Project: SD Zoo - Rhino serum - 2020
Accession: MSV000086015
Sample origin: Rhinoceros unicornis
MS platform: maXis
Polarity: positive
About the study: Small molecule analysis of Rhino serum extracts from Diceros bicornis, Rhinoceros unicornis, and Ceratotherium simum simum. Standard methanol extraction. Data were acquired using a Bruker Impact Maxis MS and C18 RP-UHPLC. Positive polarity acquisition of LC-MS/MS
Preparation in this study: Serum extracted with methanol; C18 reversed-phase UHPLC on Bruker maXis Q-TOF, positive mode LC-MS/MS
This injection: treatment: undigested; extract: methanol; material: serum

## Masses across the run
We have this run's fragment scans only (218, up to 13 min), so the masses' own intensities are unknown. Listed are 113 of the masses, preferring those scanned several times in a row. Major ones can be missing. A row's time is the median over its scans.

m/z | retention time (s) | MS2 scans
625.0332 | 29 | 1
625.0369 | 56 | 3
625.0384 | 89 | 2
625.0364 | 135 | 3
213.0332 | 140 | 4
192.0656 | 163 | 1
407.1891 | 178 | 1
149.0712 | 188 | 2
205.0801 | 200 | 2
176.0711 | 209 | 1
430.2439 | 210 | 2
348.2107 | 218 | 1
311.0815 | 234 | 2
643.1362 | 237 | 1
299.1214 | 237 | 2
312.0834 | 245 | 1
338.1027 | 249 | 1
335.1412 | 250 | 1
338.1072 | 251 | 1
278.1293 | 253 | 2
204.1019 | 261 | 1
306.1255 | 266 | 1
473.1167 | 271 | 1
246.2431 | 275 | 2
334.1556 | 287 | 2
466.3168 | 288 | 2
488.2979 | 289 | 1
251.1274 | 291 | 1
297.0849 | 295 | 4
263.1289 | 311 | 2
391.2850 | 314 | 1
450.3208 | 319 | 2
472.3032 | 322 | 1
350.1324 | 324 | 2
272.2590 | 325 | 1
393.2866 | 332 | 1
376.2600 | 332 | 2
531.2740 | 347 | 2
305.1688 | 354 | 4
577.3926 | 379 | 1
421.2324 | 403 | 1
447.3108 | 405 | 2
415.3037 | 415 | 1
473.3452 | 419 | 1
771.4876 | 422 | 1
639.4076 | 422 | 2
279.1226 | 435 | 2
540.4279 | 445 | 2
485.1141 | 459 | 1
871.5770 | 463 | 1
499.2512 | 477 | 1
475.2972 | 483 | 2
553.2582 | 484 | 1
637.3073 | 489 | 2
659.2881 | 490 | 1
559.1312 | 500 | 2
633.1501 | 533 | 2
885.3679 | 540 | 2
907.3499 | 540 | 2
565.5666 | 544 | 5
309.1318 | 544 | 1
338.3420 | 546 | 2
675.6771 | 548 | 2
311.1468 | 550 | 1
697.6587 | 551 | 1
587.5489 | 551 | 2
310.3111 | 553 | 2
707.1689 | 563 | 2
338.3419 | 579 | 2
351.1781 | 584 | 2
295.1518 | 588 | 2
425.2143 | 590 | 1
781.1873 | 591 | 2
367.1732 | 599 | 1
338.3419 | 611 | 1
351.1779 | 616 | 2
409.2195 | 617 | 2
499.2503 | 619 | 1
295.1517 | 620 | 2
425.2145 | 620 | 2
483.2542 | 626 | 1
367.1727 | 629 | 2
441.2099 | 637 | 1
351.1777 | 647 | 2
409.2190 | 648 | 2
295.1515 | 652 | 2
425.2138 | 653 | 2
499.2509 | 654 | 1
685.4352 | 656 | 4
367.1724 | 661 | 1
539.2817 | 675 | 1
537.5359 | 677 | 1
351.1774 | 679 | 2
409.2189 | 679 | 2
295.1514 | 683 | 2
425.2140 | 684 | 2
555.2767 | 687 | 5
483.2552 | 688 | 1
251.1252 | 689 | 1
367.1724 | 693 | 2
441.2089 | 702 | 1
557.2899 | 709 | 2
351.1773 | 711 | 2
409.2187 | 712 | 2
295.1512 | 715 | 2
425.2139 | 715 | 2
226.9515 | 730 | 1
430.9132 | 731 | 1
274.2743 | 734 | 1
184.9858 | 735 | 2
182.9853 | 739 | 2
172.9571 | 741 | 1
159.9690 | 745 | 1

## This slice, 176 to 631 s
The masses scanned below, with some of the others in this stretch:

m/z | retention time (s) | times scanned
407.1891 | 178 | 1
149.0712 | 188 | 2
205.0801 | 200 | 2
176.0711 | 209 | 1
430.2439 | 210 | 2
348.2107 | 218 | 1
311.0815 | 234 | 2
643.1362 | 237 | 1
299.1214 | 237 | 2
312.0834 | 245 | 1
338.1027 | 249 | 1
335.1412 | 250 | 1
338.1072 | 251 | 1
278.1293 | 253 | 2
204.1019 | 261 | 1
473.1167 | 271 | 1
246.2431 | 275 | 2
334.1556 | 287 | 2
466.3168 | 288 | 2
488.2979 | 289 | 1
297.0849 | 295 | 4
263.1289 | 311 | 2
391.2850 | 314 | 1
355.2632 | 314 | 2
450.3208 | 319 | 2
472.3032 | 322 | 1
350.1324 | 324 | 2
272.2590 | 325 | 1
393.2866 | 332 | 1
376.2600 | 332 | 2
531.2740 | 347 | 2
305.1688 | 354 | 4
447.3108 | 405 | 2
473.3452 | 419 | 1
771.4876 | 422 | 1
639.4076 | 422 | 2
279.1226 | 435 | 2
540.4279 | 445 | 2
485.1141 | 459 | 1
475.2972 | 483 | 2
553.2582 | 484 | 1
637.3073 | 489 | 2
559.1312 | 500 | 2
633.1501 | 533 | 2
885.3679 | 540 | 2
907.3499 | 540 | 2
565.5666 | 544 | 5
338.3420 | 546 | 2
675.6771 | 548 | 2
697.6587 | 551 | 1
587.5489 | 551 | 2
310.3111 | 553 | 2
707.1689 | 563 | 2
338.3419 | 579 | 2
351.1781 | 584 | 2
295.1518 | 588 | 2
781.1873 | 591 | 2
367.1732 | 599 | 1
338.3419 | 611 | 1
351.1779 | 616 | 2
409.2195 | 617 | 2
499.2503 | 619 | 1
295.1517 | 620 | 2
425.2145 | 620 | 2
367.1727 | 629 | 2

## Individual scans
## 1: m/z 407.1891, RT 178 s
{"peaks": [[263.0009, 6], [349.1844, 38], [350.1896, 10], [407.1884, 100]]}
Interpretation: Ion formula probably C16H32NaO10+.

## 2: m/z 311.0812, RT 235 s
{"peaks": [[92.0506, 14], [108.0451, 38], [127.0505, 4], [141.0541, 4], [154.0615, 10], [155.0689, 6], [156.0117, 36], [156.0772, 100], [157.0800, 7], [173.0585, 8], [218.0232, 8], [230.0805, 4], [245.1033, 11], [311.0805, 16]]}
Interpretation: Likely Sulfadimethoxine, COc1cc(NS(=O)(=O)c2ccc(N)cc2)nc(OC)n1 (C12H14N4O4S, [M+H]+). Likely class: Benzene and substituted derivatives.
Ranked candidates for C12H14N4O4S [M+H]+: Sulfadimethoxine, COc1cc(NS(=O)(=O)c2ccc(N)cc2)nc(OC)n1 0.79; sulphamoprine, COc1cc(OC)nc(NS(=O)(=O)c2ccc(N)cc2)n1 0.09; Sulfadoxine, COc1ncnc(NS(=O)(=O)c2ccc(N)cc2)c1OC 0.05; something else 0.07

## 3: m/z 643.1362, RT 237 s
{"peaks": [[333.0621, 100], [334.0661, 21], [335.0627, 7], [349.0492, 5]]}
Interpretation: Elutes with scan 2, and the two masses fit one molecule, C12H14N4O4S, as [M+H]+ there and [2M+Na]+ here. That would make the ion C24H28N8NaO8S2+.

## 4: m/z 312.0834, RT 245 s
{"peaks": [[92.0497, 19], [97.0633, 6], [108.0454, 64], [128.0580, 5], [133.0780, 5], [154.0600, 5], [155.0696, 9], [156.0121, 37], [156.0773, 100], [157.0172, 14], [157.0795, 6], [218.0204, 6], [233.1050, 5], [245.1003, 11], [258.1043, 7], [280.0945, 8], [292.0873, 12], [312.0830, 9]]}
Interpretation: By mass alone: 156.0773 C6H10N3O2+, 108.0454 C6H6NO+, 92.0497 C6H6N+.

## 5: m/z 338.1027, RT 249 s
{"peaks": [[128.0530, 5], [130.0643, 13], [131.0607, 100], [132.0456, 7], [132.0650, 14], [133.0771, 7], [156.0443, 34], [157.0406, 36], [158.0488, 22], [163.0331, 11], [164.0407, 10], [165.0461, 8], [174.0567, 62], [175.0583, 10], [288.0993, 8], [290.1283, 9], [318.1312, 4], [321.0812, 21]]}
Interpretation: By mass alone: 133.0771 C8H9N2+, 131.0607 C8H7N2+.

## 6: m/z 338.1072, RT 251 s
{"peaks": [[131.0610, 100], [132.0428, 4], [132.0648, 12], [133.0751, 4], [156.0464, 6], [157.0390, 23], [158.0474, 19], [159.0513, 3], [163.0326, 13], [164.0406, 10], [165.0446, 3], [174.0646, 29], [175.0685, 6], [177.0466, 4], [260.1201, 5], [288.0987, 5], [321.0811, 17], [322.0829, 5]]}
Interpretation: Neutral losses: NH3 to 321.0811. C17H16N5OS+; most likely C17H15N5OS as [M+H]+. No structure assigned.

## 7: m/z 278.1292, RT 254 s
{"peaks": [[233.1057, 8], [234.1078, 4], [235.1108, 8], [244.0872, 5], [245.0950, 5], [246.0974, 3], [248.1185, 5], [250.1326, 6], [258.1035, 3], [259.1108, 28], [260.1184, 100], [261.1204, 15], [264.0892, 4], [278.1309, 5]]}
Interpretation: Neutral losses: H2O to 260.1184. Ranked ion formulas (unconfirmed): C17H16N3O+, score 0.99. If right, neutral C17H15N3O, [M+H]+.

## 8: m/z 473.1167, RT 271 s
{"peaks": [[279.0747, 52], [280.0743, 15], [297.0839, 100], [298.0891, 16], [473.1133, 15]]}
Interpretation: Neutral losses: C6H8O6 to 297.0839. C20H20F3N2O8+; most likely C20H19F3N2O8 as [M+H]+. No structure assigned.

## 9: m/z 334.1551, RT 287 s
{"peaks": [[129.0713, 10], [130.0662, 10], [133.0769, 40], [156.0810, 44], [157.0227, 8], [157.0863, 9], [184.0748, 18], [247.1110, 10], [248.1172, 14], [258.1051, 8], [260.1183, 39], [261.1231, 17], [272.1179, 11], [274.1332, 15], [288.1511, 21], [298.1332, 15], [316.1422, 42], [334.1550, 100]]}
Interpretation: Neutral losses: CH2O2 to 288.1511. By mass alone: 156.0810 C11H10N+, 133.0769 C8H9N2+, 130.0662 C9H8N+.

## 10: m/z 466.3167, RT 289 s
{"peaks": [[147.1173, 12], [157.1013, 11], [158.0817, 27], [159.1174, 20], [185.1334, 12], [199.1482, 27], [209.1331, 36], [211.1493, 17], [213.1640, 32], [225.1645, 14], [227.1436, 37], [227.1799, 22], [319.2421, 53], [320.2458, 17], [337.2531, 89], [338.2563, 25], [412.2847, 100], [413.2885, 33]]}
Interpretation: glycocholic acid, C26H43NO6, [M+H]+, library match (level 2). SMILES CC(CCC(=O)NCC(=O)O)C1CCC2C3C(O)CC4CC(O)CCC4(C)C3CC(O)C12C The isomer glycohyocholic acid (CC(CCC(=O)NCC(=O)O)C1CCC2C3C(O)C(O)C4CC(O)CCC4(C)C3CCC12C) fits about as well.

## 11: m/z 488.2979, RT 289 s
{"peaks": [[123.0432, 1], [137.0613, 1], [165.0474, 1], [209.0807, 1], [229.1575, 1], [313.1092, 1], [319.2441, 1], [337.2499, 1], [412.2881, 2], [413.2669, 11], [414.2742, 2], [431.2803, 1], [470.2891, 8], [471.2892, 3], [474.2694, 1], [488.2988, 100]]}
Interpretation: Comes out with scan 10, and the two masses fit one molecule, C26H43NO6, as [M+H]+ there and [M+Na]+ here. Neutral losses: H2O to 470.2891, C2H5NO2 to 413.2669. [M+Na]+ of C26H43NO6; probably glycocholic acid, CC(CCC(=O)NCC(=O)O)C1CCC2C3C(O)CC4CC(O)CCC4(C)C3CC(O)C12C or a near isomer.
Ranked candidates for C26H43NO6 [M+Na]+: glycocholic acid, CC(CCC(=O)NCC(=O)O)C1CCC2C3C(O)CC4CC(O)CCC4(C)C3CC(O)C12C 0.37; CC(CCC(=O)NCC(=O)O)C1CCC2C3CC(O)C4CC(O)CCC4(C)C3CC(O)C12C 0.11; CC(CCC(=O)NCC(=O)O)C1CCC2C3(O)CCC4CC(O)CCC4(C)C3CC(O)C12C 0.05; something else 0.47

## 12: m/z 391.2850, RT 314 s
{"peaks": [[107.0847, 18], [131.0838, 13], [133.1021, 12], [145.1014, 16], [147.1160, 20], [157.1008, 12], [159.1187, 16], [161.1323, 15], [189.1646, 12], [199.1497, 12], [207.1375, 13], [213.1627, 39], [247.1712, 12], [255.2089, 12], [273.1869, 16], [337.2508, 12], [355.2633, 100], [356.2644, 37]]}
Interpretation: C24H39O4+; most likely C24H38O4 as [M+H]+. No structure assigned. A better scan would help confirm this.
Ranked candidates: CC(CCC(=O)O)C1CCC2C3CC(=O)C4CC(O)CCC4(C)C3CCC12C as [M+H]+ 0.14; 3beta,7beta-Dihydroxychol-5-en-24-oic Acid, CC(CCC(=O)O)C1CCC2C3C(O)C=C4CC(O)CCC4(C)C3CCC12C as [M+H]+ 0.06; Muricholic acid, CC(CCC(=O)O)C1CCC2C3C(O)C(O)C4CC(O)CCC4(C)C3CCC12C as [M+H-H2O]+ 0.04; 12alpha-hydroxy-3-oxo-5beta-cholan-24-oate, CC(CCC(=O)O)C1CCC2C3CCC4CC(=O)CCC4(C)C3CC(O)C12C as [M+H]+ 0.03; something else 0.73

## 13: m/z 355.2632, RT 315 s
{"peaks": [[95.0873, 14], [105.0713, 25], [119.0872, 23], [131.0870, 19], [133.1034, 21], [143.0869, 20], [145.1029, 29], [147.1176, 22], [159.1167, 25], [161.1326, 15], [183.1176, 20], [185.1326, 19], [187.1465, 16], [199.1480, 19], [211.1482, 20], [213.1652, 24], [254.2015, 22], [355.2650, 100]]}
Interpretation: Elutes with scan 12, and the two masses fit one molecule, C24H38O4, as [M+H]+ there and [M+H-2H2O]+ here. That would make the ion C24H35O2+.

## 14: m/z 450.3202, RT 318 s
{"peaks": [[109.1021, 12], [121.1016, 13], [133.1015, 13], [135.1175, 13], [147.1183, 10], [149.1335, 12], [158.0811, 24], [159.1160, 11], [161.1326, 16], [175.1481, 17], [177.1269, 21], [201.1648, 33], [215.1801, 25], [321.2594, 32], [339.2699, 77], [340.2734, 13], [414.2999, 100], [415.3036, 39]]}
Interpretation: Neutral losses: 2 H2O to 414.2999. Likely Glycoursodeoxycholic acid, CC(CCC(=O)NCC(=O)O)C1CCC2C3C(O)CC4CC(O)CCC4(C)C3CCC12C (C26H43NO5, [M+H]+).
Ranked candidates for C26H43NO5 [M+H]+: Glycoursodeoxycholic acid, CC(CCC(=O)NCC(=O)O)C1CCC2C3C(O)CC4CC(O)CCC4(C)C3CCC12C 0.83; glycodeoxycholic acid, CC(CCC(=O)NCC(=O)O)C1CCC2C3CCC4CC(O)CCC4(C)C3CC(O)C12C 0.03; something else 0.14

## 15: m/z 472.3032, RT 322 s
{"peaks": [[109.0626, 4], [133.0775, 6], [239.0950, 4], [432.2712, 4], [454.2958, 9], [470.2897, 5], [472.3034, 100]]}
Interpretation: Appears at about the same time as scan 14, and together they fit one molecule, C26H43NO5, as [M+H]+ there and [M+Na]+ here. So this ion is probably C26H43NNaO5+.

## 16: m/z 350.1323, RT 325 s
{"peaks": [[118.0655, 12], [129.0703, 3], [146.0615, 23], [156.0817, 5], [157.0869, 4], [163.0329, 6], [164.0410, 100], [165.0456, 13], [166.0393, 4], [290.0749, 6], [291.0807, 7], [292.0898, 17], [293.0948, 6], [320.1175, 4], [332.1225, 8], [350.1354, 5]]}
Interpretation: By mass alone: 118.0655 C8H8N+. Ranked ion formulas (unconfirmed): C19H22ClFNO2+, score 0.43.

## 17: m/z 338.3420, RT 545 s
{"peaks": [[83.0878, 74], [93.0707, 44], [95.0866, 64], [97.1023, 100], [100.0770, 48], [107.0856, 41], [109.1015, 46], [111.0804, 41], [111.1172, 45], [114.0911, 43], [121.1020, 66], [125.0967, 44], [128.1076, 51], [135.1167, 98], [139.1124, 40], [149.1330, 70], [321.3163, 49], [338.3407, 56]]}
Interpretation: Neutral losses: NH3 to 321.3163. C22H44NO+; most likely C22H43NO as [M+H]+. No structure assigned.

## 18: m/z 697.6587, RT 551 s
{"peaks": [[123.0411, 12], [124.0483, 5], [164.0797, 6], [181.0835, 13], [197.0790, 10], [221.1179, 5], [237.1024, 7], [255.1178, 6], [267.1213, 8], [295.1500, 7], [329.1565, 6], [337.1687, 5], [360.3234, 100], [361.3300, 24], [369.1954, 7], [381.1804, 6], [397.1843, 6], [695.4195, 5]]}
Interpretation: Appears at about the same time as scan 17, and together they fit one molecule, C22H43NO, as [M+H]+ there and [2M+Na]+ here. The ion is then C44H86N2NaO2+.

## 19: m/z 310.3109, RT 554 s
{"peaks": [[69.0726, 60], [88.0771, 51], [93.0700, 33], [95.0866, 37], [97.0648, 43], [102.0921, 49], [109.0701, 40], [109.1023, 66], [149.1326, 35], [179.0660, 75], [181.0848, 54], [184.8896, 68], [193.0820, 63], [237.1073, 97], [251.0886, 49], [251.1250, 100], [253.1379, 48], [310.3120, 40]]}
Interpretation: Ion formula probably C20H40NO+. A better scan would help confirm this. Much of the strong signal is not assigned to this ion.

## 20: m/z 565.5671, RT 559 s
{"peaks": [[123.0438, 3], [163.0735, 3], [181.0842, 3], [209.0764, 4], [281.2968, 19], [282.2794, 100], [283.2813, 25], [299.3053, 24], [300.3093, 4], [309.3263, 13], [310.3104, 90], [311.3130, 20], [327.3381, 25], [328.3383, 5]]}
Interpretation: [M+H]+ of C36H72N2O2; probably N-[2-(hexadecanoylamino)ethyl]octadecanamide, CCCCCCCCCCCCCCCCCC(=O)NCCNC(=O)CCCCCCCCCCCCCCC or a near isomer.

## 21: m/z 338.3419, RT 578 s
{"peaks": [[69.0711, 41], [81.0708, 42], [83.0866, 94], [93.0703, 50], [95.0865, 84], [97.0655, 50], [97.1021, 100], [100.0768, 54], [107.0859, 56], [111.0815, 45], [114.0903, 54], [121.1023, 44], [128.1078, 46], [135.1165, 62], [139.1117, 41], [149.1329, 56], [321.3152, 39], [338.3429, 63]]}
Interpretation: Neutral losses: NH3 to 321.3152. C22H44NO+; most likely C22H43NO as [M+H]+. No structure assigned.

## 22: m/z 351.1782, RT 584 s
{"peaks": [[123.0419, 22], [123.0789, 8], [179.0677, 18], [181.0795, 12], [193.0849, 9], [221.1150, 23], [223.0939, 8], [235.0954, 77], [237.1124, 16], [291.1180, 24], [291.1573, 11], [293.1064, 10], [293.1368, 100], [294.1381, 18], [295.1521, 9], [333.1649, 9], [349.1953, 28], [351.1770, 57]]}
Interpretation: Neutral losses: C2H4O2 to 291.1573. C17H28NaO6+; most likely C17H28O6 as [M+Na]+. No structure assigned.

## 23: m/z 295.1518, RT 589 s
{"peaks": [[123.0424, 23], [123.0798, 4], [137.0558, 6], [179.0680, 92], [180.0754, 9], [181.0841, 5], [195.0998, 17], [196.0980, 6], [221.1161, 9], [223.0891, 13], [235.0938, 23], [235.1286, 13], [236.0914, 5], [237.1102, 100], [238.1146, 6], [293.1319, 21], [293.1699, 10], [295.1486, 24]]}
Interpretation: Ion formula probably C14H24NaO5+.
Ranked candidates for C14H24O5 [M+Na]+: 1,2-bis[(4S)-2,2-dimethyl-1,3-dioxolan-4-yl]but-3-en-2-ol, C=CC(O)(CC1COC(C)(C)O1)C1COC(C)(C)O1 0.16; something else 0.84

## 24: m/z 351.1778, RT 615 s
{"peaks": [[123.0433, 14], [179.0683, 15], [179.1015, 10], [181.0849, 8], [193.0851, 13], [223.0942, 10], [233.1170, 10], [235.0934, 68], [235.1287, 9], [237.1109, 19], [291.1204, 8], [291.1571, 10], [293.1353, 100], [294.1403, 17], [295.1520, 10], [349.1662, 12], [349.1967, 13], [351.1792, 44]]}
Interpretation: Neutral losses: C2H4O2 to 291.1571. Ion formula probably C17H28NaO6+. A better scan would help confirm this.

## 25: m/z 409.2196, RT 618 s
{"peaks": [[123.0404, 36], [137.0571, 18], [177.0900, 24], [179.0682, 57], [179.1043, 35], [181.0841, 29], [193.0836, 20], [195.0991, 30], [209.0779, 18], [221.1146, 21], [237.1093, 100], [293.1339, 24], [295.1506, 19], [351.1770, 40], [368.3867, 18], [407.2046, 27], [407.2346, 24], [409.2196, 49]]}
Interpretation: Ion formula probably C20H34NaO7+. This spectrum alone may not be enough to confirm it.

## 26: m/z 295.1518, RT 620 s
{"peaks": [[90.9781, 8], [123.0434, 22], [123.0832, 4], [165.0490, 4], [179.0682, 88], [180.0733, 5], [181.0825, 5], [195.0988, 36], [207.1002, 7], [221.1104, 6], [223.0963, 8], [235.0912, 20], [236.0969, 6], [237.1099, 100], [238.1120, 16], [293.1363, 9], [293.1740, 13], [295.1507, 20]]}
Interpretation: Unassigned.

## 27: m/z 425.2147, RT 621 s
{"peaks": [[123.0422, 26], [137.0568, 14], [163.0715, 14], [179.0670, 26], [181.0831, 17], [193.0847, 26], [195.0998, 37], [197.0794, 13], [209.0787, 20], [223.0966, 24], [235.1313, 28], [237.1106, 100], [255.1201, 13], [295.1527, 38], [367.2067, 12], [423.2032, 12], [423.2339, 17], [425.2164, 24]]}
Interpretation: C20H34NaO8+; most likely C20H34O8 as [M+Na]+. No structure assigned.

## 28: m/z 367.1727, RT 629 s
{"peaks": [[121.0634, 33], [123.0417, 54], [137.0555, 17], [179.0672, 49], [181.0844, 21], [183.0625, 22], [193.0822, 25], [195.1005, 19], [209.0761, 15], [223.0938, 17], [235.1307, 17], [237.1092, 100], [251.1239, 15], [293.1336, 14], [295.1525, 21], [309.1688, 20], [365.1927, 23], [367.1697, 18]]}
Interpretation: Neutral losses: C5H8O4 to 235.1307. Ion formula probably C17H28NaO7+. A better scan would help confirm this.

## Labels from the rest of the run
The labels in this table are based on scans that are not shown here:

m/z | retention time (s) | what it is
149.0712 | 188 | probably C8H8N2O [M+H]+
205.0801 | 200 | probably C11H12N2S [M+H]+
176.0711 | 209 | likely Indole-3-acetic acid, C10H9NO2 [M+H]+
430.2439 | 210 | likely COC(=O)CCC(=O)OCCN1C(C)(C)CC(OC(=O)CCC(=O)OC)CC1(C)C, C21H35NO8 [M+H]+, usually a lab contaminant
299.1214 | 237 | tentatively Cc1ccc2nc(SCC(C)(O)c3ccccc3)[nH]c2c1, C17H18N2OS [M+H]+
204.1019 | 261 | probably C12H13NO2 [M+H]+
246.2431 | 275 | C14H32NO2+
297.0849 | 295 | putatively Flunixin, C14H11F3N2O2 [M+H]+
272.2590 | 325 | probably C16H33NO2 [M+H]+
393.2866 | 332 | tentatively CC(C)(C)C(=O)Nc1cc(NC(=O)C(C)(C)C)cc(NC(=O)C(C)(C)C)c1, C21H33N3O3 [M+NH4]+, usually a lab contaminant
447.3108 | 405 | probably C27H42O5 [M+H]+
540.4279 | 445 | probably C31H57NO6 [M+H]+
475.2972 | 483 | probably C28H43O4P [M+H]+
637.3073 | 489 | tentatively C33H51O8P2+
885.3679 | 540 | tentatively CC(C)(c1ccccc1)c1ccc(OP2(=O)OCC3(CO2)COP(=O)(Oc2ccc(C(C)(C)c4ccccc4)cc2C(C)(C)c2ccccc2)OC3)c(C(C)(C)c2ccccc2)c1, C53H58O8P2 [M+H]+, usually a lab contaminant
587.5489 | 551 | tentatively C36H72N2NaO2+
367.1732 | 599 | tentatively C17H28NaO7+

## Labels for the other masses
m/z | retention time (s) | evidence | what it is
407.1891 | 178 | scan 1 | tentatively C16H32NaO10+
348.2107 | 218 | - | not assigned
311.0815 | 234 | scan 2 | likely Sulfadimethoxine, C12H14N4O4S [M+H]+, often an added standard
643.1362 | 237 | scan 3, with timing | probably [2M+Na]+ of the molecule that gives 311.0815 (likely Sulfadimethoxine), often an added standard
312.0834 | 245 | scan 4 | not assigned
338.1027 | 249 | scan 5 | not assigned
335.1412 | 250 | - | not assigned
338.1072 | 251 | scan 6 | probably C17H15N5OS [M+H]+
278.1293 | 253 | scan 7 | not assigned
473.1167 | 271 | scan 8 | probably C20H19F3N2O8 [M+H]+
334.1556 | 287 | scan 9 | not assigned
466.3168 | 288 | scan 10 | putatively glycocholic acid or an isomer, C26H43NO6 [M+H]+
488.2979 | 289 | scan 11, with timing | probably [M+Na]+ of the molecule that gives 466.3168 (putatively glycocholic acid or an isomer)
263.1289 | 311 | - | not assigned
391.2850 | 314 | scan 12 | probably C24H38O4 [M+H]+
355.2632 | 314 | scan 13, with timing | probably [M+H-2H2O]+ of the molecule that gives 391.2850 (C24H38O4)
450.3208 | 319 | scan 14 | likely Glycoursodeoxycholic acid, C26H43NO5 [M+H]+
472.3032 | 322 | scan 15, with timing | probably [M+Na]+ of the molecule that gives 450.3208 (likely Glycoursodeoxycholic acid)
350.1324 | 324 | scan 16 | not assigned
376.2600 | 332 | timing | probably [M+H]+ of the molecule that gives 393.2866 (C21H33N3O3), usually a lab contaminant
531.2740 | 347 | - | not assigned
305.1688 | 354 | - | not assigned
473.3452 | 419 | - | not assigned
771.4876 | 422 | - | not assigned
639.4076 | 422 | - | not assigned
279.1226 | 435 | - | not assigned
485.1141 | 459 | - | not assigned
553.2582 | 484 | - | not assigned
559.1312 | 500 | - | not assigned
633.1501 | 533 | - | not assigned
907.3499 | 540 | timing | probably [M+Na]+ of the molecule that gives 885.3679 (C53H58O8P2), usually a lab contaminant
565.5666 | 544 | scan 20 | likely N-[2-(hexadecanoylamino)ethyl]octadecanamide or an isomer, C36H72N2O2 [M+H]+, usually a lab contaminant
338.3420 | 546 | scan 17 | probably C22H43NO [M+H]+
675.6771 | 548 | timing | probably [2M+H]+ of the molecule that gives 338.3420 (C22H43NO)
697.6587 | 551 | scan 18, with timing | probably [2M+Na]+ of the molecule that gives 338.3420 (C22H43NO)
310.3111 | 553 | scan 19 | tentatively C20H40NO+ (the spectrum may be mixed)
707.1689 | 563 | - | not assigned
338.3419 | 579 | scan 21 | probably C22H43NO [M+H]+
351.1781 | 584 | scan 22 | probably C17H28O6 [M+Na]+
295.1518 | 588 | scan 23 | tentatively C14H24NaO5+
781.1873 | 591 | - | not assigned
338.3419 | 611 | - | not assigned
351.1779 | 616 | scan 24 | tentatively C17H28NaO6+
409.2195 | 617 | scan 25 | tentatively C20H34NaO7+
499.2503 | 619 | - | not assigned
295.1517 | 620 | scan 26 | not assigned
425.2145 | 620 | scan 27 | probably C20H34O8 [M+Na]+
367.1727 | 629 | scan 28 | tentatively C17H28NaO7+

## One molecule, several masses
- At 234 s, 2 masses probably come from one molecule, likely Sulfadimethoxine (C12H14N4O4S), often an added standard: 311.0815 [M+H]+ and 643.1362 [2M+Na]+.
- At 288 s, 2 masses probably come from one molecule, putatively glycocholic acid or an isomer (C26H43NO6): 466.3168 [M+H]+ and 488.2979 [M+Na]+.
- At 314 s, 2 masses probably come from one molecule, C24H38O4: 391.2850 [M+H]+ and 355.2632 [M+H-2H2O]+.
- At 319 s, 2 masses probably come from one molecule, likely Glycoursodeoxycholic acid (C26H43NO5): 450.3208 [M+H]+ and 472.3032 [M+Na]+.
- At 332 s, 2 masses probably come from one molecule, tentatively CC(C)(C)C(=O)Nc1cc(NC(=O)C(C)(C)C)cc(NC(=O)C(C)(C)C)c1 (C21H33N3O3), usually a lab contaminant: 393.2866 [M+NH4]+ and 376.2600 [M+H]+.
- At 540 s, 2 masses probably come from one molecule, tentatively CC(C)(c1ccccc1)c1ccc(OP2(=O)OCC3(CO2)COP(=O)(Oc2ccc(C(C)(C)c4ccccc4)cc2C(C)(C)c2ccccc2)OC3)c(C(C)(C)c2ccccc2)c1 (C53H58O8P2), usually a lab contaminant: 885.3679 [M+H]+ and 907.3499 [M+Na]+.
- At 546 s, 3 masses probably come from one molecule, C22H43NO: 338.3420 [M+H]+, 675.6771 [2M+H]+ and 697.6587 [2M+Na]+.